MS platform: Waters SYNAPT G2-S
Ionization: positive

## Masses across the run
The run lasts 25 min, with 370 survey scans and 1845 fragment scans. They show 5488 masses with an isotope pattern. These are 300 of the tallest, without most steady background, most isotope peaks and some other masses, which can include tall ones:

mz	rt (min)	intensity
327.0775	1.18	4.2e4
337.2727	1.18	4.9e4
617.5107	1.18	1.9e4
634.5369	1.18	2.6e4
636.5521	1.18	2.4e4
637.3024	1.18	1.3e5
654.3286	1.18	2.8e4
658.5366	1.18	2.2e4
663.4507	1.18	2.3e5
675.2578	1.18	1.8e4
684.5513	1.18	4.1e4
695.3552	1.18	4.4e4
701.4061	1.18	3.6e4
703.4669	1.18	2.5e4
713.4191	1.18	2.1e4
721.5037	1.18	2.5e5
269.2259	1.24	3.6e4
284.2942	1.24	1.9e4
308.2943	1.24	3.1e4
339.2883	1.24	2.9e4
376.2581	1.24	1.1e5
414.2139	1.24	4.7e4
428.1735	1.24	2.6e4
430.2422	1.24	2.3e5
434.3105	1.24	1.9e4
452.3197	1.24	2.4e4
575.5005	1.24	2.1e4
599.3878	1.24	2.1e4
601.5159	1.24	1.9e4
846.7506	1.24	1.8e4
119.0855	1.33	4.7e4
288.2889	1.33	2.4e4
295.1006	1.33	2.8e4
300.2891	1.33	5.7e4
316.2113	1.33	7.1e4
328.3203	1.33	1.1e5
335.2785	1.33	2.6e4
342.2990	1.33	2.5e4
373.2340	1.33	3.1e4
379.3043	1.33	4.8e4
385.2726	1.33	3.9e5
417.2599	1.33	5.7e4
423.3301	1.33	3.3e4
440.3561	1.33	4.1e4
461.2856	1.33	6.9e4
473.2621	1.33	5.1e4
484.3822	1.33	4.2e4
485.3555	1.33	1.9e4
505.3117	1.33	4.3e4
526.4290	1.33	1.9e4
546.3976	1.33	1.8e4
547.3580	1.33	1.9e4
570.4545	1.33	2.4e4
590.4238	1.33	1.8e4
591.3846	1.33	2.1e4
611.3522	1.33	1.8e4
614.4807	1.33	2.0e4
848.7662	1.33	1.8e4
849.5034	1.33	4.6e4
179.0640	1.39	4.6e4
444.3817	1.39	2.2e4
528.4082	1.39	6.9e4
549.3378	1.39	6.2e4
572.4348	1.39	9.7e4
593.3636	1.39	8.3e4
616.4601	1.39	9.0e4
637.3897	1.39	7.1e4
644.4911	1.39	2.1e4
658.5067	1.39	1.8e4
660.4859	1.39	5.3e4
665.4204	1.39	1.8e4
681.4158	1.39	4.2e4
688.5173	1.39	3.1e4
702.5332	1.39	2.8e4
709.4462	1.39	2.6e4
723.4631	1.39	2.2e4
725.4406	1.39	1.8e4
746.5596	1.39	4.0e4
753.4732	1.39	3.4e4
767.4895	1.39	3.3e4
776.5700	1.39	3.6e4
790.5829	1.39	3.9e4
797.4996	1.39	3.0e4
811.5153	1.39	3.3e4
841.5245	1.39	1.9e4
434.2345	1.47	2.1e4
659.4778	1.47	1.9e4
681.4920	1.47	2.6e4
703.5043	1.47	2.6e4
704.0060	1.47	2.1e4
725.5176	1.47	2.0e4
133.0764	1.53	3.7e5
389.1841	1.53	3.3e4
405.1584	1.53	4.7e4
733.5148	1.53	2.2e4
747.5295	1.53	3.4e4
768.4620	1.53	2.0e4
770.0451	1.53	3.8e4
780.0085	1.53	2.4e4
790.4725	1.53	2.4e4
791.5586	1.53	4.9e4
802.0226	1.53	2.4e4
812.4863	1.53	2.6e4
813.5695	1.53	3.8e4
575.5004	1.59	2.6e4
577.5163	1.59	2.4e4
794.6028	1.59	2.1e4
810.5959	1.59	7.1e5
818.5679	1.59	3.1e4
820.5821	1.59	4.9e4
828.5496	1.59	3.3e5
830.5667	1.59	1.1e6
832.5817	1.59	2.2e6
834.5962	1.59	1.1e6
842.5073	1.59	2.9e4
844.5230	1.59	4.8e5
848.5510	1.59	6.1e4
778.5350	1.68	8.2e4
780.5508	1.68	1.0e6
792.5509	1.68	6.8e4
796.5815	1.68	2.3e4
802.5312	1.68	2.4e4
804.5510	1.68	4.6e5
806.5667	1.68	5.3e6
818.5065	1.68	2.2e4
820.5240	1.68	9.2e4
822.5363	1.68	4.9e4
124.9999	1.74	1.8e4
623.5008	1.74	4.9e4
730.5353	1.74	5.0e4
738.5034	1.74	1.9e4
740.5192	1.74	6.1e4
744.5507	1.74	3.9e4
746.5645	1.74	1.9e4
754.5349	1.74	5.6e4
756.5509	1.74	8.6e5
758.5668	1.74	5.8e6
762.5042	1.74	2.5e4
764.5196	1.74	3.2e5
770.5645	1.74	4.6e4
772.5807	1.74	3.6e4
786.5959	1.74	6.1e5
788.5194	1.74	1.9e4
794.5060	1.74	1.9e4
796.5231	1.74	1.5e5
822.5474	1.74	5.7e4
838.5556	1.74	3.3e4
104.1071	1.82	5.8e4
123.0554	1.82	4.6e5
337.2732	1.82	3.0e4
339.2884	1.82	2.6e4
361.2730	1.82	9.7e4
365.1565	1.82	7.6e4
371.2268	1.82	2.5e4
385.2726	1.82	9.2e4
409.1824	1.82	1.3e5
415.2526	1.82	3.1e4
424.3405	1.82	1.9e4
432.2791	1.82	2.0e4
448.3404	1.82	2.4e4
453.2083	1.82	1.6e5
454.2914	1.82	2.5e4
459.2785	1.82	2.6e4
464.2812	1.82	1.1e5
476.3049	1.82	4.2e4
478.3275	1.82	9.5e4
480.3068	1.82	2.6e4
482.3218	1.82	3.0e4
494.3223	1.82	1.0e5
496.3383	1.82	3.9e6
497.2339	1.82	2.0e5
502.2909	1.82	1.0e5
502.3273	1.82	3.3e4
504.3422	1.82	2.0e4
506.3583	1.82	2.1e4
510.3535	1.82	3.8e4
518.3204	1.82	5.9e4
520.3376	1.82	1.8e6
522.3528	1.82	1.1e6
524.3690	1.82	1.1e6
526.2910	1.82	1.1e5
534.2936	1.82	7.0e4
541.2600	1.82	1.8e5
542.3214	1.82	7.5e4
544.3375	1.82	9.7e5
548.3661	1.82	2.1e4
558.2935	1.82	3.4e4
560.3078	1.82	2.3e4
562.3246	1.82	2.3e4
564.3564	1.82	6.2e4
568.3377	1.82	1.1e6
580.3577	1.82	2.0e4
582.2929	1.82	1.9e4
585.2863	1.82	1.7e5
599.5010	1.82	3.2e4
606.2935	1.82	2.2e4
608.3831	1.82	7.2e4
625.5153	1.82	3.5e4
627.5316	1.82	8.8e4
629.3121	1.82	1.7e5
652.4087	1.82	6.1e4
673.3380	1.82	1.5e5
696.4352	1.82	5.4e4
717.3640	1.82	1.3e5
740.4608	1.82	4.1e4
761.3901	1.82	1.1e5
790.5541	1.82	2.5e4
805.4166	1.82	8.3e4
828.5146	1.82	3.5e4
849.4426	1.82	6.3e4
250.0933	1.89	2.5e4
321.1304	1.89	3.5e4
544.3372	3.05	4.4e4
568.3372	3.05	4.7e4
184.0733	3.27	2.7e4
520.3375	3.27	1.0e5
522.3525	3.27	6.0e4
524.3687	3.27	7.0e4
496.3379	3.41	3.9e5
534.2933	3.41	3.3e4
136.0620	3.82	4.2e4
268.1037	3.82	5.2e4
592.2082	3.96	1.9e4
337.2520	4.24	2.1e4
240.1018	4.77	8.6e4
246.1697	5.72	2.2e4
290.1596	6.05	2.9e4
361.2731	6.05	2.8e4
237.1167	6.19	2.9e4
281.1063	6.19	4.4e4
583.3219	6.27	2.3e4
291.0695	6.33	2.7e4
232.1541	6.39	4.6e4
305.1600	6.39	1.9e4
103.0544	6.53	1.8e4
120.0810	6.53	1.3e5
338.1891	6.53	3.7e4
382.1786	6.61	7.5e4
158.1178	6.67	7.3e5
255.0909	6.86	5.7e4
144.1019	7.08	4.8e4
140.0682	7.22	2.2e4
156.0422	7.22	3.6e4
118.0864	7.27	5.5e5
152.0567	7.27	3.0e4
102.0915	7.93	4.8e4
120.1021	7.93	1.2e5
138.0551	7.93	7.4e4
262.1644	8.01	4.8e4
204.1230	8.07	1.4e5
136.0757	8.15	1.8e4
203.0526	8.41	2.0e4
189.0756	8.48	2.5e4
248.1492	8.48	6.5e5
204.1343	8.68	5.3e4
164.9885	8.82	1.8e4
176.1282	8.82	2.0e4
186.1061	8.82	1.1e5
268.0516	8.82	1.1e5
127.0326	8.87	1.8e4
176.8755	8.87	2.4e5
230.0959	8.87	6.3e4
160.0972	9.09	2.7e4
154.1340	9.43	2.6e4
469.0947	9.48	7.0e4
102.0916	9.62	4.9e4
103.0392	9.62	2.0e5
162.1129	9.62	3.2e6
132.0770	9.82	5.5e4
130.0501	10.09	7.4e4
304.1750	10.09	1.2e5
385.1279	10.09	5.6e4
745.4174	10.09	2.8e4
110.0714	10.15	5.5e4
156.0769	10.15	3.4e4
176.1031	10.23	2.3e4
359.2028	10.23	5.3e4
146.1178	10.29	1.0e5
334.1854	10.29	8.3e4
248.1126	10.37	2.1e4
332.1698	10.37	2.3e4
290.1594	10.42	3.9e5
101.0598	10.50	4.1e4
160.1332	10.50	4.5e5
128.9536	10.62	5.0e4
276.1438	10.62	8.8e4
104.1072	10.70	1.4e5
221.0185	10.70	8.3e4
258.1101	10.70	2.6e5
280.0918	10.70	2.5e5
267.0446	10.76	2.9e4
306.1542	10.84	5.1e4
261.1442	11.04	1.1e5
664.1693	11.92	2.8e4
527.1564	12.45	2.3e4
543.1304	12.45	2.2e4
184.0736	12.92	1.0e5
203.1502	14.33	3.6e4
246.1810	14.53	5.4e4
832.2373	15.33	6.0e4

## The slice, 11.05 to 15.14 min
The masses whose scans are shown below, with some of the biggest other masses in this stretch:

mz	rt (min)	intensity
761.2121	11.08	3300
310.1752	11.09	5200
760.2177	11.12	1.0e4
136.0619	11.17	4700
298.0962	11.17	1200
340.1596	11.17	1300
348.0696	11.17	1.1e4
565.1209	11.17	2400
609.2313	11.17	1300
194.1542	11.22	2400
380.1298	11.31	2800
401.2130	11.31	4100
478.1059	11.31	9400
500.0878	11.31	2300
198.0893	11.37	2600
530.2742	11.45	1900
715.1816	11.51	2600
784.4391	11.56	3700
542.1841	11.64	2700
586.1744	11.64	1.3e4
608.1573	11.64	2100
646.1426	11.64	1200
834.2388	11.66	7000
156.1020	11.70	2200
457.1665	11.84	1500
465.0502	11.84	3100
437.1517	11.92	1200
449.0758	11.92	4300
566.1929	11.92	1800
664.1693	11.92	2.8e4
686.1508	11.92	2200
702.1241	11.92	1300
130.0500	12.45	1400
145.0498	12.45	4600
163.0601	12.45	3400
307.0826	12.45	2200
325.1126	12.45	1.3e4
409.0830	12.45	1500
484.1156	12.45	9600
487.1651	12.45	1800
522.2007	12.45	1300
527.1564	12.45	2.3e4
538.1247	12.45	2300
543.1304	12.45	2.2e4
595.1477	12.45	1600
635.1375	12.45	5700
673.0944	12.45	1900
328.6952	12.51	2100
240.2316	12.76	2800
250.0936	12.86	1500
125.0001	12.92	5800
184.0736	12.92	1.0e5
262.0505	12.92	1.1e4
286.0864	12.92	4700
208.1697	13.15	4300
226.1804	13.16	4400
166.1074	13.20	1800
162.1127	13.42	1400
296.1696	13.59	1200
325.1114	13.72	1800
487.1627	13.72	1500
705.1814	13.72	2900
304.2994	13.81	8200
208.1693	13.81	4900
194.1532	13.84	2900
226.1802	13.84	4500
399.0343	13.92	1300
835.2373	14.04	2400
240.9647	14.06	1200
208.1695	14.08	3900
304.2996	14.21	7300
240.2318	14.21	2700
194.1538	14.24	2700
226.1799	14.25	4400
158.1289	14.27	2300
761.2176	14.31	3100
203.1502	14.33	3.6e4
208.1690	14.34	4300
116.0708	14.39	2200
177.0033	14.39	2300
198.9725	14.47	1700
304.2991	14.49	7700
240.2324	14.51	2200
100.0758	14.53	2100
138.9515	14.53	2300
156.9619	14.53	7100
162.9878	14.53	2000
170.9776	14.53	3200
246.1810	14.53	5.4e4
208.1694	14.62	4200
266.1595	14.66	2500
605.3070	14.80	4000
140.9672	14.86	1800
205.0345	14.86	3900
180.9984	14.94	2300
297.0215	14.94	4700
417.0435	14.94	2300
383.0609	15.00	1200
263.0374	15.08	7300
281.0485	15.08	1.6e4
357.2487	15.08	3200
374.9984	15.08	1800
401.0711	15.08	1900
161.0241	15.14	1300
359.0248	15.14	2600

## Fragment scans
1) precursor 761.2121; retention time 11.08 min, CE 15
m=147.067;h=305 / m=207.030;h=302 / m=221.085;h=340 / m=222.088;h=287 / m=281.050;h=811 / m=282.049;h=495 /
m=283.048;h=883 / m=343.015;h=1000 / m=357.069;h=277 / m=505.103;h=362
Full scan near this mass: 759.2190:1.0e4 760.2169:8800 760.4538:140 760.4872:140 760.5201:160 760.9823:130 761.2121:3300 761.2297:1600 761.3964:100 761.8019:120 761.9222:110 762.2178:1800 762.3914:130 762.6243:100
Reads as siloxane background ion. A better scan would help confirm this. The spectrum may be mixed.

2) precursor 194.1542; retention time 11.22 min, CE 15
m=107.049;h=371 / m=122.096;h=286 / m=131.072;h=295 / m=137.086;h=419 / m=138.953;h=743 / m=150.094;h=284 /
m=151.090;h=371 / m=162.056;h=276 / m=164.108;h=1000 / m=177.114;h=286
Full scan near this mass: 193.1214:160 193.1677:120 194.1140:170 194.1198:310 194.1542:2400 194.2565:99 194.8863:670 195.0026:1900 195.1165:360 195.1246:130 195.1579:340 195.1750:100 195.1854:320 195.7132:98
Best ion formula, uncertain: C12H20NO+. Some main peaks are unassigned, so the spectrum may be mixed.

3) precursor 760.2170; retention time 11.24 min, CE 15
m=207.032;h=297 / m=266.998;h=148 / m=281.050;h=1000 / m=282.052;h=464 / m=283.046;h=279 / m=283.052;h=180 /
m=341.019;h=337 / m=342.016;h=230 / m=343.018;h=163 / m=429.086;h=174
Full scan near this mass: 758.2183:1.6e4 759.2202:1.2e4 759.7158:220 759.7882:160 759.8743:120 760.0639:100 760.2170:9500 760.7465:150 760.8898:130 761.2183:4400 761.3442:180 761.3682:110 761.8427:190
Reads as siloxane background ion.

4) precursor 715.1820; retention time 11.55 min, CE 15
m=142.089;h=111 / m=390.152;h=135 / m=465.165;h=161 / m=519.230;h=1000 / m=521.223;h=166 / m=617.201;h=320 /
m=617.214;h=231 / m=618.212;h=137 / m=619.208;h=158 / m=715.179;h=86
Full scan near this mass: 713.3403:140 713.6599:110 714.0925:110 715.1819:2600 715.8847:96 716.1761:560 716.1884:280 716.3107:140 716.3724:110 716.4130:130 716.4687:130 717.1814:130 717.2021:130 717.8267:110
Tentatively Pantethine 4',4''-diphosphate, CC(C)(COP(=O)(O)O)C(O)C(=O)NCCC(=O)NCCSSCCNC(=O)CCNC(=O)C(O)C(C)(C)COP(=O)(O)O (C22H44N4O14P2S2, [M+H]+).
Structure candidates for C22H44N4O14P2S2 [M+H]+, most likely first:
- 68% Pantethine 4',4''-diphosphate, CC(C)(COP(=O)(O)O)C(O)C(=O)NCCC(=O)NCCSSCCNC(=O)CCNC(=O)C(O)C(C)(C)COP(=O)(O)O
- 32% other

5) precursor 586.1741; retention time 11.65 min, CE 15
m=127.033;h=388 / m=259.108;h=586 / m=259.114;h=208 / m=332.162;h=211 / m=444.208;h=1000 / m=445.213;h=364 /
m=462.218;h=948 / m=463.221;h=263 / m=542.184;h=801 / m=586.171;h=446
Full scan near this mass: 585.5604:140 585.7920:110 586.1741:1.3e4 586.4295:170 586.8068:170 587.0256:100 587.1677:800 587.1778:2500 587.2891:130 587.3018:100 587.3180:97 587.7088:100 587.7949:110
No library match. No confident formula. Precursor loses CO2 to 542.184.

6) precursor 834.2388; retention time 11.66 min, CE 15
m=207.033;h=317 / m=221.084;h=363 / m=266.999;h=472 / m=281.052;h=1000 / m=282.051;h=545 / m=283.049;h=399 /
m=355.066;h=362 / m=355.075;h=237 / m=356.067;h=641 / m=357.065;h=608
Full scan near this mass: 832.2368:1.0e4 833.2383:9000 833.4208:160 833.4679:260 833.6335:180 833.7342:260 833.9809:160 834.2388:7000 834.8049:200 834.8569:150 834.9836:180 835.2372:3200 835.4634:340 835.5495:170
Reads as siloxane background ion.

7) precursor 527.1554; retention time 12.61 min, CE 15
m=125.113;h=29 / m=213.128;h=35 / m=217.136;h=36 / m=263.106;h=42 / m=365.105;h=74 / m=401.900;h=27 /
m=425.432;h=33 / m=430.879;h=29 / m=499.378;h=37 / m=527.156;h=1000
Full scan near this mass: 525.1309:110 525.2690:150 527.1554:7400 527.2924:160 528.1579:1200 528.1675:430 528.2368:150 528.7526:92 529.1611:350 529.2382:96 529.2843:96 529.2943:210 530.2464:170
Best ion formula, uncertain: C18H32NaO16+.

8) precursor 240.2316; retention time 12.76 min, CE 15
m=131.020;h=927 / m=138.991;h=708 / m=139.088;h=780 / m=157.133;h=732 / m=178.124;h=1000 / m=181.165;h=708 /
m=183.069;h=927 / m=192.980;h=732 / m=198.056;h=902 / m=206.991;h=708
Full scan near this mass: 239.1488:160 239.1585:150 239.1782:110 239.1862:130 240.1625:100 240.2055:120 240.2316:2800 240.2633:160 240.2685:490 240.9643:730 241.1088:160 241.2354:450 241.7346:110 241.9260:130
Best ion formula, uncertain: C15H30NO+. Some main peaks are unassigned, so the spectrum may be mixed.

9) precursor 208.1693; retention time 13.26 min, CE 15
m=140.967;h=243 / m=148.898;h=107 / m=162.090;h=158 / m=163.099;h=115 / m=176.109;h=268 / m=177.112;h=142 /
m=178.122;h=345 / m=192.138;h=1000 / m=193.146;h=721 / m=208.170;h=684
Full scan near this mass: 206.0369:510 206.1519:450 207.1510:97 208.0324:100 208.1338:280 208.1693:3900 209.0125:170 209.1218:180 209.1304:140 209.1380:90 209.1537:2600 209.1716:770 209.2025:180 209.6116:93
Best ion formula, uncertain: C13H22NO+. A better scan would help confirm this.
Peaks:
- 208.170 C13H22NO+ precursor
- 193.146 C12H19NO+•
- 192.138 C12H18NO+ loss of CH4
- 178.122 C11H16NO+ loss of C2H6

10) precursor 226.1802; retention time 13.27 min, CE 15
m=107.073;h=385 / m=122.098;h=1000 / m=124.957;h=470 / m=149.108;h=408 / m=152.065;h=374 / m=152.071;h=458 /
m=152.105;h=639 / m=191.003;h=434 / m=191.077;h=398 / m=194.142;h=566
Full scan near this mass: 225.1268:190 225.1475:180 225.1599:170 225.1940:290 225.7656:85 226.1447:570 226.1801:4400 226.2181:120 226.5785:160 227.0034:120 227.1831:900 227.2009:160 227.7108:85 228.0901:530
Best ion formula, uncertain: C13H24NO2+. A better scan would help confirm this. Some main peaks are unassigned, so the spectrum may be mixed.

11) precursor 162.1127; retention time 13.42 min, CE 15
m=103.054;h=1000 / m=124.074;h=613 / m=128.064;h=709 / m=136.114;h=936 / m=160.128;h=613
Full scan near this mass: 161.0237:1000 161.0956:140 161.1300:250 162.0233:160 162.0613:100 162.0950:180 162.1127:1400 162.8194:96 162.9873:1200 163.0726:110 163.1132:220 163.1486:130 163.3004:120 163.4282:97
Best ion formula, uncertain: C7H16NO3+. Some main peaks are unassigned, so the spectrum may be mixed. The spectrum may be mixed.

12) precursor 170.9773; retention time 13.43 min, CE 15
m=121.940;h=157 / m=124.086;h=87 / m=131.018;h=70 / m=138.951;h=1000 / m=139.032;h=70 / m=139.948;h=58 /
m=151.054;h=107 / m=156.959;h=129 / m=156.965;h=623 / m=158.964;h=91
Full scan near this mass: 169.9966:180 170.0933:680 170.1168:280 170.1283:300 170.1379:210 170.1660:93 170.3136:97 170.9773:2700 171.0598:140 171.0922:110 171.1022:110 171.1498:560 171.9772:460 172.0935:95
Reads as inorganic or metal-containing ion. The spectrum may be mixed.

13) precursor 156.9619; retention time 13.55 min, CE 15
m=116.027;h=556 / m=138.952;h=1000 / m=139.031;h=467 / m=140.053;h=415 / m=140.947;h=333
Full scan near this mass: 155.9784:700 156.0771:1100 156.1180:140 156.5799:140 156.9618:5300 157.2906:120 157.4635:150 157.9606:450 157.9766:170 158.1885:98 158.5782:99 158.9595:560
Best ion formula, uncertain: C2H5O4S2+. Some main peaks are unassigned, so the spectrum may be mixed.

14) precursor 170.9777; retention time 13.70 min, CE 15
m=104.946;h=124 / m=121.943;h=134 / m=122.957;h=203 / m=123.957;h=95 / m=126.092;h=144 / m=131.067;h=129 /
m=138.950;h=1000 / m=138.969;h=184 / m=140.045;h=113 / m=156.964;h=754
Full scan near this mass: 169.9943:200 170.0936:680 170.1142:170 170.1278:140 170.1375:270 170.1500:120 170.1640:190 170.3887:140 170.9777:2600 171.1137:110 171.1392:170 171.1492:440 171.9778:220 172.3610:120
Reads as inorganic or metal-containing ion. The spectrum may be mixed.

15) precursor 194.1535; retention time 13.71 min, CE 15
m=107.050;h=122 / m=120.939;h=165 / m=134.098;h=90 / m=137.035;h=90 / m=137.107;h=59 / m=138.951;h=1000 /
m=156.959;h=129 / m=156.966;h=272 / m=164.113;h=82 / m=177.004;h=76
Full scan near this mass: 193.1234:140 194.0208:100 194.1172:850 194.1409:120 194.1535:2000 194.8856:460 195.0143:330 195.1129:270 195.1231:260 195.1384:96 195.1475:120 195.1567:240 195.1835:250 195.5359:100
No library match. No confident formula. Small ions: 137.107 C8H13N2+, 134.098 C9H12N+, 107.050 C7H7O+. The spectrum may be mixed.

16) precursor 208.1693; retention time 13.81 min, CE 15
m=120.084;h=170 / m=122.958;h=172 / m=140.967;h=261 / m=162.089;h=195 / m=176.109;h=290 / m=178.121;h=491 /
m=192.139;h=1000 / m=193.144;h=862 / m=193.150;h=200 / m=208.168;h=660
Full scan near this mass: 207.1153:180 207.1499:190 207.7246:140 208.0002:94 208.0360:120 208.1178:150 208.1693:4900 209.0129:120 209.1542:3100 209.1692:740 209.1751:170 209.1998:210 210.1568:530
Best ion formula, uncertain: C13H22NO+. Some main peaks are unassigned, so the spectrum may be mixed.

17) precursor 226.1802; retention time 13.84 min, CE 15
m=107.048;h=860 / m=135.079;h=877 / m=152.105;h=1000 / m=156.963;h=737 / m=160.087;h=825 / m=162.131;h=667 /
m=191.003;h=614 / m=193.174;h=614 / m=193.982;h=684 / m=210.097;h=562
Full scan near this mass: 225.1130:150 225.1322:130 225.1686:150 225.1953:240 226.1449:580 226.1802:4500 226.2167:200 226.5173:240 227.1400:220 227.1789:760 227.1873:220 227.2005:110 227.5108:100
Best ion formula, uncertain: C13H24NO2+. A better scan would help confirm this. Some main peaks are unassigned, so the spectrum may be mixed.

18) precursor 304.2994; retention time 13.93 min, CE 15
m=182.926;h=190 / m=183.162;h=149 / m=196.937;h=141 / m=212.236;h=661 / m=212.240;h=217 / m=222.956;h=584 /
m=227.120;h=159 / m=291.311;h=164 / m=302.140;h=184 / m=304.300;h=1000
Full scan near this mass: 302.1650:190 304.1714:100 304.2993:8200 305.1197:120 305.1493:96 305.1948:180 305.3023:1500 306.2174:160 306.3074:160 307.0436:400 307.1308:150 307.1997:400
Best ion formula, uncertain: C21H38N+. Some main peaks are unassigned, so the spectrum may be mixed.

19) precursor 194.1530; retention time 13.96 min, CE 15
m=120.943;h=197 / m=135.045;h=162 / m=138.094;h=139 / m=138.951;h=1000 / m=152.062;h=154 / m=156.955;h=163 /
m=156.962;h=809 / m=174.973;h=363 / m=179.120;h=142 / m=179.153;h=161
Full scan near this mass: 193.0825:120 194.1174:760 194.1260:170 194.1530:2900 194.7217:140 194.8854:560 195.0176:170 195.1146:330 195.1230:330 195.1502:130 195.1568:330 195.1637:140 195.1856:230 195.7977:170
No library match. No confident formula.

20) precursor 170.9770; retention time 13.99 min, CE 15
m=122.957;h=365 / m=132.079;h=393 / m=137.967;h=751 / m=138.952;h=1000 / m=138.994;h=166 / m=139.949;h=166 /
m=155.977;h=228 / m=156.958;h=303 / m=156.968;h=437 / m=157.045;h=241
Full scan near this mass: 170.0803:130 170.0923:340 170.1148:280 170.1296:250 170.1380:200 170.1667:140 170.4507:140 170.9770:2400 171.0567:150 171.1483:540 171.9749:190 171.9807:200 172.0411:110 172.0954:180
Reads as inorganic or metal-containing ion. The spectrum may be mixed.

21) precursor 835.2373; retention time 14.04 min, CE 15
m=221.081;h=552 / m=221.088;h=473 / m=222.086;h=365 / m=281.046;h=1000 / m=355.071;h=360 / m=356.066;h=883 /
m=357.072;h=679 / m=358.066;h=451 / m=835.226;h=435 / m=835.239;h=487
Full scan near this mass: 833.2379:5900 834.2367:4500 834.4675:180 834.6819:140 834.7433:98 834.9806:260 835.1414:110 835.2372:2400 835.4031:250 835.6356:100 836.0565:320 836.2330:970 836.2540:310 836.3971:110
Reads as siloxane background ion. A better scan would help confirm this.

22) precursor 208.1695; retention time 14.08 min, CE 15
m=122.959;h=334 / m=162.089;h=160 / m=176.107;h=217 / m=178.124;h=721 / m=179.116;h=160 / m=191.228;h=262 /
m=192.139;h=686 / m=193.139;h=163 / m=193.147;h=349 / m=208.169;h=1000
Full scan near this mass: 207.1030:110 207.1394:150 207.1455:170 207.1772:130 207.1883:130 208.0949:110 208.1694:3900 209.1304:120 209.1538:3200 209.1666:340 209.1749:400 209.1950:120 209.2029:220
Best ion formula, uncertain: C13H22NO+.

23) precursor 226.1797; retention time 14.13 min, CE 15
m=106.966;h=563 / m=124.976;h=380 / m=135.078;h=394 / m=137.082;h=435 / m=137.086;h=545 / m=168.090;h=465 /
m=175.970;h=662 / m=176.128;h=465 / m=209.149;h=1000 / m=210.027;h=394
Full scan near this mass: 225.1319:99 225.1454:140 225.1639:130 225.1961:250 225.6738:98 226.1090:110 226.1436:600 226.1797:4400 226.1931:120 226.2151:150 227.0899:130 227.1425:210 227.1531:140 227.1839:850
Best ion formula, uncertain: C13H24NO2+. Some main peaks are unassigned, so the spectrum may be mixed.

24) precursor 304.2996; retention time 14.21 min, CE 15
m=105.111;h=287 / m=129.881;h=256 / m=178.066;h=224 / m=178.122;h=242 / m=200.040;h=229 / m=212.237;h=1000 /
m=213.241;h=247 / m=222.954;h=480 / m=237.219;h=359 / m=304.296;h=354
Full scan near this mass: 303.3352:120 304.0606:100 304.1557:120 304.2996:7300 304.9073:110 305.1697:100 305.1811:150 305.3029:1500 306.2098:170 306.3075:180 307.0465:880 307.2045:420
Tentatively Benzododecinium, CCCCCCCCCCCC[N+](C)(C)Cc1ccccc1 or a related isomer (C21H38N, [M]+). Some main peaks are unassigned, so the spectrum may be mixed.

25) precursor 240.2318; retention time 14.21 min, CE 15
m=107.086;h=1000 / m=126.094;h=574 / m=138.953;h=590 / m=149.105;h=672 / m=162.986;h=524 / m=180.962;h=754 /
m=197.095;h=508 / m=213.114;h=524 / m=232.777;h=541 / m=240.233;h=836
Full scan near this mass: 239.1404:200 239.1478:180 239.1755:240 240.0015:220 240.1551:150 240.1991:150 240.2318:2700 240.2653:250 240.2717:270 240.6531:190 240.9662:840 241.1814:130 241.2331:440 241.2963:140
Best ion formula, uncertain: C15H30NO+. Some main peaks are unassigned, so the spectrum may be mixed. The spectrum may be mixed.

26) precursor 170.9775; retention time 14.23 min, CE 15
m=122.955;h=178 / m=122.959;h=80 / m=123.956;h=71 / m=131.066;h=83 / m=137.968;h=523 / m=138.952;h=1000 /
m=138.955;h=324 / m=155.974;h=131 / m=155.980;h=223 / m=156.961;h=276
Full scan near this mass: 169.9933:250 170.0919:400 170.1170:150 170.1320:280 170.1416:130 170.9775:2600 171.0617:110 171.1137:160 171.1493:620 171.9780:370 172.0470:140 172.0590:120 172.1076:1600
Reads as inorganic or metal-containing ion.

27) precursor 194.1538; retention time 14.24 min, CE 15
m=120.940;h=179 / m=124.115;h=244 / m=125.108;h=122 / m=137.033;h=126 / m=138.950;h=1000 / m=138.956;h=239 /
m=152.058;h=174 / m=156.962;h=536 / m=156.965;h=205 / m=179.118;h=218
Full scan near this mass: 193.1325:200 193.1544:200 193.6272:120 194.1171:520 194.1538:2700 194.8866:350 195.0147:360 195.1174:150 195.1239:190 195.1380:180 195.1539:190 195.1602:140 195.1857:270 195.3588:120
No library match. No confident formula. Small ions: 125.108 C7H13N2+.

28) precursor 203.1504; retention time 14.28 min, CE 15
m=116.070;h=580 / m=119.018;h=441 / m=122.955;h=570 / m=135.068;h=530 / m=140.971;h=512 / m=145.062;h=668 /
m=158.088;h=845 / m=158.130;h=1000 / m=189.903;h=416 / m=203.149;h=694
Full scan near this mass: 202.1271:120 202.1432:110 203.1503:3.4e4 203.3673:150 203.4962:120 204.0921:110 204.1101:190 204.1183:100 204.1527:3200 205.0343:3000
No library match. No confident formula. Precursor loses CH3NO to 158.130. Small ions: 116.070 C5H10NO2+.

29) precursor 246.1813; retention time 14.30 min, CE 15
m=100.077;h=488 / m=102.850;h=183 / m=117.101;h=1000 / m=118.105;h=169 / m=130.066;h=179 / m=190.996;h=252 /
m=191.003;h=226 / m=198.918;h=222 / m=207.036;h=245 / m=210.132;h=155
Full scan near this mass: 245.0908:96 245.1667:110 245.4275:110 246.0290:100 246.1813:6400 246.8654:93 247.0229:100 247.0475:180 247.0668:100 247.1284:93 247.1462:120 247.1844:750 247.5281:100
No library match. No confident formula. Small ions: 117.101 C5H13N2O+, 100.077 C5H10NO+.

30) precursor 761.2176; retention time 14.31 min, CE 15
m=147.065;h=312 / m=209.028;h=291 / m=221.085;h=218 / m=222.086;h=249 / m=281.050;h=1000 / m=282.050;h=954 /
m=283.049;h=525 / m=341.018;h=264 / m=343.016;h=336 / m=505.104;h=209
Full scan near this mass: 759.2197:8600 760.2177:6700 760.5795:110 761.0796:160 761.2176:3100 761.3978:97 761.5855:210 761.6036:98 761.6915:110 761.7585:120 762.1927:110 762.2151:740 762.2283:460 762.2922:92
Reads as siloxane background ion. A better scan would help confirm this.

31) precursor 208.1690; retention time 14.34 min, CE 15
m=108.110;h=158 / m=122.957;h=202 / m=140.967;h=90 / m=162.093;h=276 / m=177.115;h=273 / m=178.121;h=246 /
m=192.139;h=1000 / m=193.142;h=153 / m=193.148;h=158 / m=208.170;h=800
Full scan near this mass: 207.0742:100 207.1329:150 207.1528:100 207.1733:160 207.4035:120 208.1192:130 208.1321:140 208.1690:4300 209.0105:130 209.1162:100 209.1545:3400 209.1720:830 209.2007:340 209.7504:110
Best ion formula, uncertain: C13H22NO+.

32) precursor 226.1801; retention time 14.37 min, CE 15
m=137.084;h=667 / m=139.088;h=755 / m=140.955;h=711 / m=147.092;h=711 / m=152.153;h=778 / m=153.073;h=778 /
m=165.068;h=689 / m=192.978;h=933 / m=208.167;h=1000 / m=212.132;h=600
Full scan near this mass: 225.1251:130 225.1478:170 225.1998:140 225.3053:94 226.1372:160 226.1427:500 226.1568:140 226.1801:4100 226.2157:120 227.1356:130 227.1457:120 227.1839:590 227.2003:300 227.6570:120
Best ion formula, uncertain: C13H24NO2+. Some main peaks are unassigned, so the spectrum may be mixed.

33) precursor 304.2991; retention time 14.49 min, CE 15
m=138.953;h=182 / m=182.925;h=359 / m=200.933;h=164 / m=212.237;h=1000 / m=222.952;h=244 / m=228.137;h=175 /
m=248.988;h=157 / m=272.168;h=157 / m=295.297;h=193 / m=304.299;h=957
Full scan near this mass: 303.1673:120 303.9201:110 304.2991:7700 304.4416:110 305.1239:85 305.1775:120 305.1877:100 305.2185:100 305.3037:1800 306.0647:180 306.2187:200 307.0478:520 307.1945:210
Tentatively Benzododecinium, CCCCCCCCCCCC[N+](C)(C)Cc1ccccc1 or a related isomer (C21H38N, [M]+). Some main peaks are unassigned, so the spectrum may be mixed.

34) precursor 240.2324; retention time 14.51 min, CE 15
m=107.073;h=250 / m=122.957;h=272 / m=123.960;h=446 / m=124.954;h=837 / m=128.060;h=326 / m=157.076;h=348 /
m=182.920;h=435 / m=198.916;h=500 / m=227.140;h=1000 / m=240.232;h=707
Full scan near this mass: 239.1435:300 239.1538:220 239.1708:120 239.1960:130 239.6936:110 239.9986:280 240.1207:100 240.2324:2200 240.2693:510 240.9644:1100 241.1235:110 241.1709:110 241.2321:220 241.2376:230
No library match. No confident formula. The spectrum may be mixed.

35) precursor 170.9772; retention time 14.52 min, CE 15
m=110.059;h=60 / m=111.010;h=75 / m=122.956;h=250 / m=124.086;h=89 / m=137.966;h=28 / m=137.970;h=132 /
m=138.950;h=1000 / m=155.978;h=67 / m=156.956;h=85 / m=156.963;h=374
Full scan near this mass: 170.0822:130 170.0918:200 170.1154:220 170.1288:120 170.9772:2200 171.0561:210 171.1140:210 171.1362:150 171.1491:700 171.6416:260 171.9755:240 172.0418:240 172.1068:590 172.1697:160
Reads as inorganic or metal-containing ion. The spectrum may be mixed.

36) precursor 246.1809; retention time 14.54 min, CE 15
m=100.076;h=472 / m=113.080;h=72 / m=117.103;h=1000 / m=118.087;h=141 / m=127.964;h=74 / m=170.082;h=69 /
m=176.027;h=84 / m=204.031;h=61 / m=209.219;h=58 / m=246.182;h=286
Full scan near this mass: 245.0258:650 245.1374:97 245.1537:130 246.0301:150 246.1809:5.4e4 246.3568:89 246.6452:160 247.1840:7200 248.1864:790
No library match. Tentative formulas, best first: C11H24N3O3+ 0.85. Top candidate: [M+H]+ of C11H23N3O3. Assuming C11H24N3O3+: peaks explained: 118.087 C5H12NO2+, 117.103 C5H13N2O+, 100.076 C5H10NO+.

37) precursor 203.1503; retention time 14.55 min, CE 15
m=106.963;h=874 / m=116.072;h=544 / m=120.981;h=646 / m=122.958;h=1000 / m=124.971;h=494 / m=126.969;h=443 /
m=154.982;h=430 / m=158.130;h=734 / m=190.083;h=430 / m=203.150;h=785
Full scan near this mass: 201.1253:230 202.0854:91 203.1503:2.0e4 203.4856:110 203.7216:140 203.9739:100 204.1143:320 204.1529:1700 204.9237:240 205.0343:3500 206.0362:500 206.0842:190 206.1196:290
Best ion formula, uncertain: C8H19N4O2+. A better scan would help confirm this. Some main peaks are unassigned, so the spectrum may be mixed.

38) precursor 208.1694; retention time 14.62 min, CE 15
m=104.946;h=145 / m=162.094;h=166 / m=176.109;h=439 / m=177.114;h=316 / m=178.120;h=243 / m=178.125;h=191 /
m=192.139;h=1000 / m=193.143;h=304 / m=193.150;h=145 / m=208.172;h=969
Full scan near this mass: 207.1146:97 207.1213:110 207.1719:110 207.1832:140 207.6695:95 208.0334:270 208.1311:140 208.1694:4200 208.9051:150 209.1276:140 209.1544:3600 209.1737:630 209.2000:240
Best ion formula, uncertain: C13H22NO+.

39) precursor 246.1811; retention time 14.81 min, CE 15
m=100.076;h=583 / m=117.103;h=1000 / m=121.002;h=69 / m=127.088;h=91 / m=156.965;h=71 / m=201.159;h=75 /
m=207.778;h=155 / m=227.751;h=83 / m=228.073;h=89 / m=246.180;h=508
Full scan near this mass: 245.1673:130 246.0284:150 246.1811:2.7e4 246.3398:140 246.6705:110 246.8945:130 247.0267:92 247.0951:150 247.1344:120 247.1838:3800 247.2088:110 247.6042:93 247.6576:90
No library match. Tentative formulas, best first: C11H24N3O3+ 0.12. Small ions: 127.088 C6H11N2O+, 117.103 C5H13N2O+.

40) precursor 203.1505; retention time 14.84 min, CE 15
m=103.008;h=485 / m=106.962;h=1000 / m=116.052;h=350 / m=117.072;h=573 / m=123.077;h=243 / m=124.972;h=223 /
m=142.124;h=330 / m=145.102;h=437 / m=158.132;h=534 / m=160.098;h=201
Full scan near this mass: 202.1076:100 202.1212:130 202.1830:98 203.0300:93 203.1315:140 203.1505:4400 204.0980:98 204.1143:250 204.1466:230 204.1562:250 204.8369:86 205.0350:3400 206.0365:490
Ion formula C8H19N4O2+; adduct and structure open. A better scan would help confirm this. Some main peaks are unassigned, so the spectrum may be mixed.

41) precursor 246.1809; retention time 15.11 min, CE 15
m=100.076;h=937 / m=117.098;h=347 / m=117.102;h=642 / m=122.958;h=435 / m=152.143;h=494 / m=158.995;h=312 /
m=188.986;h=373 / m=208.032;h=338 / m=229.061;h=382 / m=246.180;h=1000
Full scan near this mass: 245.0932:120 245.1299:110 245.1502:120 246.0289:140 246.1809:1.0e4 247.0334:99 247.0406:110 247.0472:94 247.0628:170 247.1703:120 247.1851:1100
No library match. No confident formula. Small ions: 117.102 C5H13N2O+.

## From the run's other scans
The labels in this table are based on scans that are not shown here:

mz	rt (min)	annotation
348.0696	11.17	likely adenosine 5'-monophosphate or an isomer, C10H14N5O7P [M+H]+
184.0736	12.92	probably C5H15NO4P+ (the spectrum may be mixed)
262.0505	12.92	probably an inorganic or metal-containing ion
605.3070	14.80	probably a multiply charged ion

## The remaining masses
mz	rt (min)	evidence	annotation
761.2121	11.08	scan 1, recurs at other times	probably a siloxane background ion (perhaps background, or a peak's tail)
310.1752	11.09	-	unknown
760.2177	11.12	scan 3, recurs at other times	probably a siloxane background ion (perhaps background, or a peak's tail)
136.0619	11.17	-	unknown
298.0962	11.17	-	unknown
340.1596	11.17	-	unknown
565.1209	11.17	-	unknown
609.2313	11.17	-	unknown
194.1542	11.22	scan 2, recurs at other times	tentatively C12H20NO+ (the spectrum may be mixed) (perhaps background, or a peak's tail)
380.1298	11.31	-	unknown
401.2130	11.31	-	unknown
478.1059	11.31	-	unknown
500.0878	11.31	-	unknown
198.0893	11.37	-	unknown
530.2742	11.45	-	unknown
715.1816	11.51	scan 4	tentatively Pantethine 4',4''-diphosphate, C22H44N4O14P2S2 [M+H]+
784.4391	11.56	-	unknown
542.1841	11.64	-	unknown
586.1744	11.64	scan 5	unknown
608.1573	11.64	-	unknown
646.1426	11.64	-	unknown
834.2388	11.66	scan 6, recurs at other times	probably a siloxane background ion (perhaps background, or a peak's tail)
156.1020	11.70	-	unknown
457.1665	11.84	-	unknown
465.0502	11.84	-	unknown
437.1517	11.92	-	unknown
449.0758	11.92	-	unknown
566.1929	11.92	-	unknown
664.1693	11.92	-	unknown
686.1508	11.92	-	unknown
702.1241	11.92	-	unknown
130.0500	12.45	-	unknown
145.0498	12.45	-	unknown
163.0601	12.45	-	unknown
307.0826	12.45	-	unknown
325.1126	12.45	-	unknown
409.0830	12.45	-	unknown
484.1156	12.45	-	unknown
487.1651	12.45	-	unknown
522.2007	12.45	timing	probably [M+NH4]+ of the molecule that gives 527.1564 (tentatively C18H32O16)
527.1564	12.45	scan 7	tentatively C18H32NaO16+, which with 522.2007 and 543.1304 fits [M+Na]+ of C18H32O16
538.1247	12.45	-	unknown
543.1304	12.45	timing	probably [M+K]+ of the molecule that gives 527.1564 (tentatively C18H32O16)
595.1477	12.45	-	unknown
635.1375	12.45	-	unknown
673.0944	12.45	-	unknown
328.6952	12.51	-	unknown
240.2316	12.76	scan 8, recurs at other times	tentatively C15H30NO+ (the spectrum may be mixed) (perhaps background, or a peak's tail)
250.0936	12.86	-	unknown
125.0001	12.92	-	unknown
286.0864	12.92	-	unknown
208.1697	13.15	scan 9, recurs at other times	tentatively C13H22NO+ (perhaps background, or a peak's tail)
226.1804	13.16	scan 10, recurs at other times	tentatively C13H24NO2+ (the spectrum may be mixed) (perhaps background, or a peak's tail)
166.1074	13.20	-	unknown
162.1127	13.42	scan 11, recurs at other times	tentatively C7H16NO3+ (the spectrum may be mixed) (perhaps background, or a peak's tail)
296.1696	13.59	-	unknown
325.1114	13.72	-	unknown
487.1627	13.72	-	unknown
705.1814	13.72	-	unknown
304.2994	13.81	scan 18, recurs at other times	tentatively C21H38N+ (the spectrum may be mixed) (perhaps background, or a peak's tail)
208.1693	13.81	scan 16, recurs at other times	tentatively C13H22NO+ (the spectrum may be mixed) (perhaps background, or a peak's tail)
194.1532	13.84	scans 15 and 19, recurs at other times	unknown (perhaps background, or a peak's tail)
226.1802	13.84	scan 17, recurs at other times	tentatively C13H24NO2+ (the spectrum may be mixed) (perhaps background, or a peak's tail)
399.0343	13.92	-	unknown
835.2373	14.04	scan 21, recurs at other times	probably a siloxane background ion (perhaps background, or a peak's tail)
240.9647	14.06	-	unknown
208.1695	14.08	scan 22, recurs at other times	tentatively C13H22NO+ (perhaps background, or a peak's tail)
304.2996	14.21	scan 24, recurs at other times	tentatively Benzododecinium or an isomer, C21H38N [M]+ (the spectrum may be mixed), usually a lab contaminant (perhaps background, or a peak's tail)
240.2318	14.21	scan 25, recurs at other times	tentatively C15H30NO+ (the spectrum may be mixed) (perhaps background, or a peak's tail)
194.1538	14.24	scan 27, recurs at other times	unknown (perhaps background, or a peak's tail)
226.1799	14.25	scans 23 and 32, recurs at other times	tentatively C13H24NO2+ (the spectrum may be mixed) (perhaps background, or a peak's tail)
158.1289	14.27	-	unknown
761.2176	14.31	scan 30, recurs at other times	probably a siloxane background ion (perhaps background, or a peak's tail)
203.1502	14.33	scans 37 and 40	tentatively C8H19N4O2+ (the spectrum may be mixed)
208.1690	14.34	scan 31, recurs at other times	tentatively C13H22NO+ (perhaps background, or a peak's tail)
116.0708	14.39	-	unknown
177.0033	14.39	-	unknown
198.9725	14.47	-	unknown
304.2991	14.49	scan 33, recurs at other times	tentatively Benzododecinium or an isomer, C21H38N [M]+ (the spectrum may be mixed), usually a lab contaminant (perhaps background, or a peak's tail)
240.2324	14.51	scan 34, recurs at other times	unknown (perhaps background, or a peak's tail)
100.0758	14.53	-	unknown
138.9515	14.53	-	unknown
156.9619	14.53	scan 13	tentatively C2H5O4S2+ (the spectrum may be mixed)
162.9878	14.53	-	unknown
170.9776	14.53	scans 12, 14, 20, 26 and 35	probably an inorganic or metal-containing ion
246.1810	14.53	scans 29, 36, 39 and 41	unknown
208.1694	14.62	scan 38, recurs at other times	tentatively C13H22NO+ (perhaps background, or a peak's tail)
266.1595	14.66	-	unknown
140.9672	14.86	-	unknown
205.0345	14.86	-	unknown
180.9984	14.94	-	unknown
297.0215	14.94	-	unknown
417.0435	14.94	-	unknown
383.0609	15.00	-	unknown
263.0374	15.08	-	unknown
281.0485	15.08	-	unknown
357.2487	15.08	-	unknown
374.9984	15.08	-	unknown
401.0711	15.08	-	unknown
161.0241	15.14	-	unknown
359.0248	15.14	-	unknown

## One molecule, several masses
- At 12.45 min, 3 masses probably come from one molecule, C18H32O16: 527.1564 [M+Na]+, 522.2007 [M+NH4]+ and 543.1304 [M+K]+.